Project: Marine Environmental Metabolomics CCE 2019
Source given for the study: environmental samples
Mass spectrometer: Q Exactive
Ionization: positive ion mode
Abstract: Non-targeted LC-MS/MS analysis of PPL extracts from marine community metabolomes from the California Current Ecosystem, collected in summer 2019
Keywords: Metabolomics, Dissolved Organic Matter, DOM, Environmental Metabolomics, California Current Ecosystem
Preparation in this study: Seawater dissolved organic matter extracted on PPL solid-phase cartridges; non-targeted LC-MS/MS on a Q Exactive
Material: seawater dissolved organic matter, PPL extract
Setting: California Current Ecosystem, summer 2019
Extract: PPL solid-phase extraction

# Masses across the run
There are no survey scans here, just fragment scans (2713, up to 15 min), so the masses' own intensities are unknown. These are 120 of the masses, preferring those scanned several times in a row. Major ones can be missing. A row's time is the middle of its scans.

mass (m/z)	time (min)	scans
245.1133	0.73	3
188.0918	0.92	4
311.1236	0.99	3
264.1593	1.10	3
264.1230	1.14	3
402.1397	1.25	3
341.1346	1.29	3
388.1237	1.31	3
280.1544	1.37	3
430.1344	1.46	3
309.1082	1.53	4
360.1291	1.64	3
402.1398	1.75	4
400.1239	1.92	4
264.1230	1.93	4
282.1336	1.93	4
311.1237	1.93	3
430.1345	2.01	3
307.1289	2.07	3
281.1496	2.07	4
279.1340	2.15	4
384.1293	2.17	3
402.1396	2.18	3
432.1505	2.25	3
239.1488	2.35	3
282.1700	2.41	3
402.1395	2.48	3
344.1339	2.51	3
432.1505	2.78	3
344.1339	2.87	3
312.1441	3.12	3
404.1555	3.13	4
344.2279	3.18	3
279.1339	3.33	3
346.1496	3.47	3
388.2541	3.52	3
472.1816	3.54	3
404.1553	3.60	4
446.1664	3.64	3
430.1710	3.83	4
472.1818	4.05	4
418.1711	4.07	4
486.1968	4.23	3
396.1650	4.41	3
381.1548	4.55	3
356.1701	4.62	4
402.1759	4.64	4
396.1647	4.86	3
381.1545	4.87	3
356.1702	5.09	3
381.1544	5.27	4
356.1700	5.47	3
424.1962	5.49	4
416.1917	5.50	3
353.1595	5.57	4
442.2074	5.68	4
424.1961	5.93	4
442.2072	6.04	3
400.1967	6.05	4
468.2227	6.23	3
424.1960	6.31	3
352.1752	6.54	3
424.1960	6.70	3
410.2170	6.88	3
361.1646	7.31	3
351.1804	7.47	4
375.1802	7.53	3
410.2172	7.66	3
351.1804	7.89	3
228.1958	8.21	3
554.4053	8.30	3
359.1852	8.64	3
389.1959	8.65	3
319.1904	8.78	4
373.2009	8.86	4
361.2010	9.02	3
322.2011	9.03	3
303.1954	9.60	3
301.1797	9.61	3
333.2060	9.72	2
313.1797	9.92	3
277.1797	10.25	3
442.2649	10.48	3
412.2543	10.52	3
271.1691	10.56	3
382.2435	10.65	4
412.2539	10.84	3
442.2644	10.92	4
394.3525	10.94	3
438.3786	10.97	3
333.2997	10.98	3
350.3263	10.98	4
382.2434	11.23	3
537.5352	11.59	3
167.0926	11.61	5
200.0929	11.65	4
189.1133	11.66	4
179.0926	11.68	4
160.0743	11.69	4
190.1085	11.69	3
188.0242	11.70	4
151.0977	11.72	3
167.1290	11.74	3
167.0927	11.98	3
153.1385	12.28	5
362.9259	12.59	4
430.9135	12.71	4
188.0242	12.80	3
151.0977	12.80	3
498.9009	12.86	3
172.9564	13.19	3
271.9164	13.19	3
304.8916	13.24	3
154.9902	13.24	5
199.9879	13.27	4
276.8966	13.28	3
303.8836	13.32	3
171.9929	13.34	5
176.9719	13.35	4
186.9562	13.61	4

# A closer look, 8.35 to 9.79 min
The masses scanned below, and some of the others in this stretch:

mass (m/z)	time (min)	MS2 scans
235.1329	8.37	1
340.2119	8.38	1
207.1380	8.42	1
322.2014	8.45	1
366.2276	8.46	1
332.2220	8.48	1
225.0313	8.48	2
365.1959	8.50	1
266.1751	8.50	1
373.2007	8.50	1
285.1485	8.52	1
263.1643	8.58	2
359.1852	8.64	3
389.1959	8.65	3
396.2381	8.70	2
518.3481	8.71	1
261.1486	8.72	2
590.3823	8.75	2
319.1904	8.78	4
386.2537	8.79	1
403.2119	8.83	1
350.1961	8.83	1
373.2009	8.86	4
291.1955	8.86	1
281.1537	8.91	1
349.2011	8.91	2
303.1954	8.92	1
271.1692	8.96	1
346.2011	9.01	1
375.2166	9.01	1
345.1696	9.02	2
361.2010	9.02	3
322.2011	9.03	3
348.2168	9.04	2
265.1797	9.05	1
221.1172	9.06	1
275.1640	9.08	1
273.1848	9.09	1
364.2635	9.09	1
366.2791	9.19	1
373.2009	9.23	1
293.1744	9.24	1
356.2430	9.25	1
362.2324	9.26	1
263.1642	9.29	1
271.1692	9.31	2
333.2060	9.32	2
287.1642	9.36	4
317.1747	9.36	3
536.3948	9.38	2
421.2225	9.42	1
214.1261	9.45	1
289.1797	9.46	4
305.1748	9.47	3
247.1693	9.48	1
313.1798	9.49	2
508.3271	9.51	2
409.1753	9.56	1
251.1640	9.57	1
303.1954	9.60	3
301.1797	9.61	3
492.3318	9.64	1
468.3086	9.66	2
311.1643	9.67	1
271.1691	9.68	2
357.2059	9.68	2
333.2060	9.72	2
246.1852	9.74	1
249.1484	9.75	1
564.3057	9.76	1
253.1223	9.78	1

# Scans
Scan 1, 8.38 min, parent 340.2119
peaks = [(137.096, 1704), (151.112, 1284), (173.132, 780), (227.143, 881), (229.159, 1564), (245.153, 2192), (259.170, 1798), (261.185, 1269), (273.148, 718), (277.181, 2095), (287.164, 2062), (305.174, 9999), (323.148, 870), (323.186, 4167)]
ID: Likely formula C18H26O5 ([M+NH4]+, ion C18H30NO5+). (p = 1.00)

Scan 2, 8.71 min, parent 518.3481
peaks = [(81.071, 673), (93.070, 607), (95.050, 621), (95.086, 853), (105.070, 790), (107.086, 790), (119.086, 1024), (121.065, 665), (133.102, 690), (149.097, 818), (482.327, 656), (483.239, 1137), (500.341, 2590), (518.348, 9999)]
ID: Ion formula probably C30H48NO6+. (p = 0.78)

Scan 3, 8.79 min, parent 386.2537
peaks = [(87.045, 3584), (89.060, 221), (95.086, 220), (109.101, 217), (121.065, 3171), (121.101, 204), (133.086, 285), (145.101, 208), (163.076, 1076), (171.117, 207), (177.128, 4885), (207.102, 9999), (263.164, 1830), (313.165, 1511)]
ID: Peaks explained: 207.102 C12H15O3+, 177.128 C12H17O+, 87.045 C4H7O2+. [M+NH4]+ of C20H32O6, probably Cc1cc(CCC(=O)OCCOCCOCCO)cc(C(C)(C)C)c1O. (p = 0.79). Class: Benzene and substituted derivatives.
Chance of each structure for C20H32O6 [M+NH4]+:
Cc1cc(CCC(=O)OCCOCCOCCO)cc(C(C)(C)C)c1O 0.79
not listed 0.21

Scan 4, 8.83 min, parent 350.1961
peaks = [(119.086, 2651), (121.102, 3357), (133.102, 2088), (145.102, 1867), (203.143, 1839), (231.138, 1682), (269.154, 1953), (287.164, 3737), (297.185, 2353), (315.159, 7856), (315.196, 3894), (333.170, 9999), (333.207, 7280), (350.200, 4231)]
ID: Fragment formulas: 315.159 C19H23O4+, 287.164 C18H23O3+, 121.102 C9H13+, 119.086 C9H11+. Likely formula C19H24O5 ([M+NH4]+, ion C19H28NO5+). (p = 0.99)

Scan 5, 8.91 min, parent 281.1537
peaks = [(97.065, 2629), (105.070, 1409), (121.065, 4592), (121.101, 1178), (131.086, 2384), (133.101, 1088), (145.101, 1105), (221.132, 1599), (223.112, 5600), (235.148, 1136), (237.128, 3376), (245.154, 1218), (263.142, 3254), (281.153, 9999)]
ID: Neutral losses: C2H4O2 to 221.132. Small ions: 131.086 C10H11+, 121.065 C8H9O+, 105.070 C8H9+, 97.065 C6H9O+.

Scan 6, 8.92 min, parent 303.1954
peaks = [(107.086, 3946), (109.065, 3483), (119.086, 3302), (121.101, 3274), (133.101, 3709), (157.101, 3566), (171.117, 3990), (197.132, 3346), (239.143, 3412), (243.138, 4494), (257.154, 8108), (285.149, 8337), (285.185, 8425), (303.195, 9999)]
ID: Composition C19H27O3+; not identified further. (p = 1.00)

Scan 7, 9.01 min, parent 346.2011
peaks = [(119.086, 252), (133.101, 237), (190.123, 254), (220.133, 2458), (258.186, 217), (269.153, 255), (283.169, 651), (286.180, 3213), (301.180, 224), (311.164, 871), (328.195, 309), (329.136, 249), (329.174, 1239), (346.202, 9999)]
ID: Composition C20H28NO4+; not identified further.

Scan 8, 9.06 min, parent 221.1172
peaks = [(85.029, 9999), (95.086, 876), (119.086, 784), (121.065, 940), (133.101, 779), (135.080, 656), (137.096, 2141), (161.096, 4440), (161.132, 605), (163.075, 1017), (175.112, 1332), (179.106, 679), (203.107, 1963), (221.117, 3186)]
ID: Fragment formulas: 161.096 C11H13O+, 137.096 C9H13O+, 85.029 C4H5O2+. Likely formula C13H16O3 ([M+H]+, ion C13H17O3+). (p = 0.72)

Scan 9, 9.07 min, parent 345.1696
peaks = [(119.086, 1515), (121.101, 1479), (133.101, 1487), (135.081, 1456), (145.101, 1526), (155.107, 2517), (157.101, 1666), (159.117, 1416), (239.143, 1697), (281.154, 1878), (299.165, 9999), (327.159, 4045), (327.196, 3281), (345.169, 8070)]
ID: Neutral losses: CH2O2 to 299.165, CH2O2 + H2O to 281.154. Small ions: 135.081 C9H11O+, 119.086 C9H11+.

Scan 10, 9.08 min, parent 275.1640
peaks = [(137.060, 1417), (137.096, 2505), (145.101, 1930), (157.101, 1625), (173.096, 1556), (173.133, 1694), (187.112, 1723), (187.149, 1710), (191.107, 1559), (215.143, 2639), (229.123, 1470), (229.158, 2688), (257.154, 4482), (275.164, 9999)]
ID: Composition C17H23O3+; not identified further. (p = 1.00)

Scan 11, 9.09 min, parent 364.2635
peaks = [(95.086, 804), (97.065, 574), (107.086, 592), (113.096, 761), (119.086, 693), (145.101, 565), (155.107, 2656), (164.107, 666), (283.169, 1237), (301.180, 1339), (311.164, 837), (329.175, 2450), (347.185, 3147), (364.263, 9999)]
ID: Small ions: 155.107 C9H15O2+, 119.086 C9H11+, 113.096 C7H13O+, 107.086 C8H11+, 95.086 C7H11+.

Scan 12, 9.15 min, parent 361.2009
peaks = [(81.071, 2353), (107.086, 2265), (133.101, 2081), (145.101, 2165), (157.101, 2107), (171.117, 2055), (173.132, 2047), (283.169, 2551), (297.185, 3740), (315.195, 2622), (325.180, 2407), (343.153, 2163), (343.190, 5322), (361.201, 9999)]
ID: Composition C21H29O5+; not identified further. (p = 1.00)

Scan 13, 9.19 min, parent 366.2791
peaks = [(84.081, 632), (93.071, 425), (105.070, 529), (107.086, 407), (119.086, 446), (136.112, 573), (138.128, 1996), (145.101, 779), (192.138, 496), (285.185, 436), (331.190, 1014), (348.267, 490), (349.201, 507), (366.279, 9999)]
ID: Likely formula C25H35NO ([M+H]+, ion C25H36NO+). This scan alone may not settle the call. (p = 0.81)

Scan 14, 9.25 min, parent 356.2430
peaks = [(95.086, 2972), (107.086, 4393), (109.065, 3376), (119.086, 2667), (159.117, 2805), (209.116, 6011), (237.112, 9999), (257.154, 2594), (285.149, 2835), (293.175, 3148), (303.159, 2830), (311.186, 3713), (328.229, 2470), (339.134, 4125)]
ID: Ion formula probably C19H34NO5+. This scan alone may not settle the call. (p = 0.75)

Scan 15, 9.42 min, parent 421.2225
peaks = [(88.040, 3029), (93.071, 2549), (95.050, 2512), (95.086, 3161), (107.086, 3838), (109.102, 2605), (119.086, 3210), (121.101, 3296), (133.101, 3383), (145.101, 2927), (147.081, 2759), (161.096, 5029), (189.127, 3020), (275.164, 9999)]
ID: Ion formula probably C23H33O7+. This ion alone may not settle the call. (p = 0.89)

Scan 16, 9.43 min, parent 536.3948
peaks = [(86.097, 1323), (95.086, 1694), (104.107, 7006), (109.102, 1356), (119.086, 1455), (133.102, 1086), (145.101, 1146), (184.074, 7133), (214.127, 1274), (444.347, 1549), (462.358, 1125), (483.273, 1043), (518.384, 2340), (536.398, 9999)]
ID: Small ions: 119.086 C9H11+, 109.102 C8H13+, 104.107 C5H14NO+, 95.086 C7H11+, 86.097 C5H12N+. Commonly read as 104.107 (choline), though other structures fit.

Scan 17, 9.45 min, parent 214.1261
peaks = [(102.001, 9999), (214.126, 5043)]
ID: Likely formula C11H19NOS ([M+H]+, ion C11H20NOS+). This scan alone may not settle the call. (p = 0.72).
Chance of each structure for C11H19NOS [M+H]+:
Octhilinone, CCCCCCCCn1sccc1=O 0.20
not listed 0.80

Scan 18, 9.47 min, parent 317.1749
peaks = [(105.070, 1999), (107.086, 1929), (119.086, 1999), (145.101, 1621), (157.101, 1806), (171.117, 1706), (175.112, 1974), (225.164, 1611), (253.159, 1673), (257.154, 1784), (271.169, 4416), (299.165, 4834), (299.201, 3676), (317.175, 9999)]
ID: Fragment formulas: 299.165 C19H23O3+, 257.154 C17H21O2+, 175.112 C12H15O+, 119.086 C9H11+, 107.086 C8H11+, 105.070 C8H9+. Composition C19H25O4+; not identified further. (p = 1.00)

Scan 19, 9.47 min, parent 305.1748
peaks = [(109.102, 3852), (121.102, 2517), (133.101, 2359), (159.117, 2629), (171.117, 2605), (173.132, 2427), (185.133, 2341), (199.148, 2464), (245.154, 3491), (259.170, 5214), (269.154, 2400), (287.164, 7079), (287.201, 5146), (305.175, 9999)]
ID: Peaks explained: 287.164 C18H23O3+, 259.170 C17H23O2+, 109.102 C8H13+. Composition C18H25O4+; not identified further. (p = 0.99)

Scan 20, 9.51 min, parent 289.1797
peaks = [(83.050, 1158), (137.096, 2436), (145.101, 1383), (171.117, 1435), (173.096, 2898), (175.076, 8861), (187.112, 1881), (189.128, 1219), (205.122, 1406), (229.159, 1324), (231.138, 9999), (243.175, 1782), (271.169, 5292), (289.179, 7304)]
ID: Assigned ions: 231.138 C15H19O2+, 175.076 C11H11O2+, 173.096 C12H13O+, 137.096 C9H13O+. Composition C18H25O3+; not identified further. (p = 1.00). Class: Prenol lipids.
Chance of each structure for C18H24O3 [M+H]+:
CC(=O)C=CC=C(C)C=CC1=C(C)C(=O)C(O)CC1(C)C 0.12
not listed 0.88

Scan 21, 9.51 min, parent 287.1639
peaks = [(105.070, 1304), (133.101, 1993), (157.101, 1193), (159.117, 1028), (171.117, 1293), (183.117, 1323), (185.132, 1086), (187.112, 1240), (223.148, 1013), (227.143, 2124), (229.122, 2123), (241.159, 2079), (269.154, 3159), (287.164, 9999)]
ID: Composition C18H23O3+; not identified further. (p = 1.00)

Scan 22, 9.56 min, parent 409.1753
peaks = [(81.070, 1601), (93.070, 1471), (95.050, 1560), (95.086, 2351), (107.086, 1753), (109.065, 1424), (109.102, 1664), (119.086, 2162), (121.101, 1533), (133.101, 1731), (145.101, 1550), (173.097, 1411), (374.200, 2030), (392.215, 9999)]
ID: Ion formula probably C21H31KNaO4+. This ion alone may not settle the call. (p = 0.82)

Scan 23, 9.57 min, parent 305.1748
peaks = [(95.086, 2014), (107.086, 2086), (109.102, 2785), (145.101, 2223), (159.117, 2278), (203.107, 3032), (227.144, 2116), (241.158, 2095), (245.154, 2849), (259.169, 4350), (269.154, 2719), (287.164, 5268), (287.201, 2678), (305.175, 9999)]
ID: Assigned product ions: 287.164 C18H23O3+, 259.169 C17H23O2+. Composition C18H25O4+; not identified further. (p = 1.00)

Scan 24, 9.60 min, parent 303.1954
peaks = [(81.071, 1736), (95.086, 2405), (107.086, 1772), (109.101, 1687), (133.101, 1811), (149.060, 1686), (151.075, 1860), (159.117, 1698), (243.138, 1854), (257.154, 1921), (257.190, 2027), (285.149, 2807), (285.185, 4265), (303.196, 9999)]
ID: Composition C19H27O3+; not identified further. (p = 0.99)

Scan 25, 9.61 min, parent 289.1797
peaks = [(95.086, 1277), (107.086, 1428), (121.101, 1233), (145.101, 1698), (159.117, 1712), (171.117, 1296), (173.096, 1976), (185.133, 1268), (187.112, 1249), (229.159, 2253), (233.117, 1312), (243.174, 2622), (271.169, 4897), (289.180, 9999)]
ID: Assigned ions: 271.169 C18H23O2+, 243.174 C17H23O+, 173.096 C12H13O+. Composition C18H25O3+; not identified further. Possibly formed in the source. (p = 0.97)

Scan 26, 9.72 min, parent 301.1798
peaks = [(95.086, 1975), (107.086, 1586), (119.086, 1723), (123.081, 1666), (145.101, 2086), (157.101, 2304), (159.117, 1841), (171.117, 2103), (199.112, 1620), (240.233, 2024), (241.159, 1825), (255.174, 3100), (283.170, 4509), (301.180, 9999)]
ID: Assigned product ions: 283.170 C19H23O2+, 171.117 C13H15+. Composition C19H25O3+; not identified further. (p = 0.99)

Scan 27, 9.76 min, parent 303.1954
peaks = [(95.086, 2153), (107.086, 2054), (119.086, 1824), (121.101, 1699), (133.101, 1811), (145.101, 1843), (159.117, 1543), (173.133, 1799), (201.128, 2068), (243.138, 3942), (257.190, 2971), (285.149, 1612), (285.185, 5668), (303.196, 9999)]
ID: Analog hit: parthenolide | C=C1C(=O)OC2C1CCC(C)=CCCC1(C)OC21 | [M+H]+ | delta +54.0470 | +C4H6. Likely C19H26O3, observed as [M+H]+. The scaffold is a hypothesis.

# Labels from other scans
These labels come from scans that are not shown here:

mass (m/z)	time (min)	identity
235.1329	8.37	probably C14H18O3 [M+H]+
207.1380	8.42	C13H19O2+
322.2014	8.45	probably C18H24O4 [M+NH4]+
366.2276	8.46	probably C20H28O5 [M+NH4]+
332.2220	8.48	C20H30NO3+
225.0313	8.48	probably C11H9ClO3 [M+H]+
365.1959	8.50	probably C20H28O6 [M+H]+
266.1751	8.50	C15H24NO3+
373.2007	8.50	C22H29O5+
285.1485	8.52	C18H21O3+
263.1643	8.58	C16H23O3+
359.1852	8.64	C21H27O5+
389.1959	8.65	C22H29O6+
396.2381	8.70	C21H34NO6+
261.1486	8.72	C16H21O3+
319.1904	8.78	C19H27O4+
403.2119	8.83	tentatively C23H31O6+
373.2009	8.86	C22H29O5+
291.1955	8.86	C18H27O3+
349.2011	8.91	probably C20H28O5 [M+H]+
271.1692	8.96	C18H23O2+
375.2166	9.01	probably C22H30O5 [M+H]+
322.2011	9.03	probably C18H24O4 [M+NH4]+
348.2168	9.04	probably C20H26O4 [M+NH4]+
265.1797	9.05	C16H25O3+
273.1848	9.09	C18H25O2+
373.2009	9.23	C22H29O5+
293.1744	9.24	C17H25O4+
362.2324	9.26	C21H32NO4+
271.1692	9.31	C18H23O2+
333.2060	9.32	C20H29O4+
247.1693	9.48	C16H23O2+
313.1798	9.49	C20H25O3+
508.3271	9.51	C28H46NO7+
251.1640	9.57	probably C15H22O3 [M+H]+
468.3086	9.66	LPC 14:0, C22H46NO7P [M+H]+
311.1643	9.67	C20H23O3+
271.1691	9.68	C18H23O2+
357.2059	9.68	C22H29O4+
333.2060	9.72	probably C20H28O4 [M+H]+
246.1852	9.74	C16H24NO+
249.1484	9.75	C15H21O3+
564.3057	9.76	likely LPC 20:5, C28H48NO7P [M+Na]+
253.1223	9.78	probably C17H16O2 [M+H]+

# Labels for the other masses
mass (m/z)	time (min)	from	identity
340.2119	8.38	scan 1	probably C18H26O5 [M+NH4]+
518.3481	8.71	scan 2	tentatively C30H48NO6+
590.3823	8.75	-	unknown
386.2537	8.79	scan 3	likely Cc1cc(CCC(=O)OCCOCCOCCO)cc(C(C)(C)C)c1O, C20H32O6 [M+NH4]+, usually a lab contaminant
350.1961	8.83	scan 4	probably C19H24O5 [M+NH4]+
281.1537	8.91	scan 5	unknown
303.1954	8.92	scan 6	C19H27O3+
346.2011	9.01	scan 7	probably C20H28NO4+
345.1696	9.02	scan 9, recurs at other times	unknown (perhaps background, or a peak's tail)
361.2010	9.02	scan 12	C21H29O5+
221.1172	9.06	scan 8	probably C13H16O3 [M+H]+
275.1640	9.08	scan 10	C17H23O3+
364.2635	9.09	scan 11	unknown
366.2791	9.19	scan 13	probably C25H35NO [M+H]+
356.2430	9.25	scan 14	tentatively C19H34NO5+
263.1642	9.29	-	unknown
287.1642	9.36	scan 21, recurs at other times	C18H23O3+ (perhaps background, or a peak's tail)
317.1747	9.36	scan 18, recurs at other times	C19H25O4+ (perhaps background, or a peak's tail)
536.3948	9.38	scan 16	unknown
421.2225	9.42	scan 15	tentatively C23H33O7+
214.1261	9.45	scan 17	probably C11H19NOS [M+H]+
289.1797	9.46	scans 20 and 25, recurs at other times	C18H25O3+ (perhaps background, or a peak's tail)
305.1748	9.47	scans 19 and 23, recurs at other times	C18H25O4+ (perhaps background, or a peak's tail)
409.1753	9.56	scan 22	tentatively C21H31KNaO4+
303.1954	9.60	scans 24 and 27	probably C19H26O3 [M+H]+
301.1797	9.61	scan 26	C19H25O3+
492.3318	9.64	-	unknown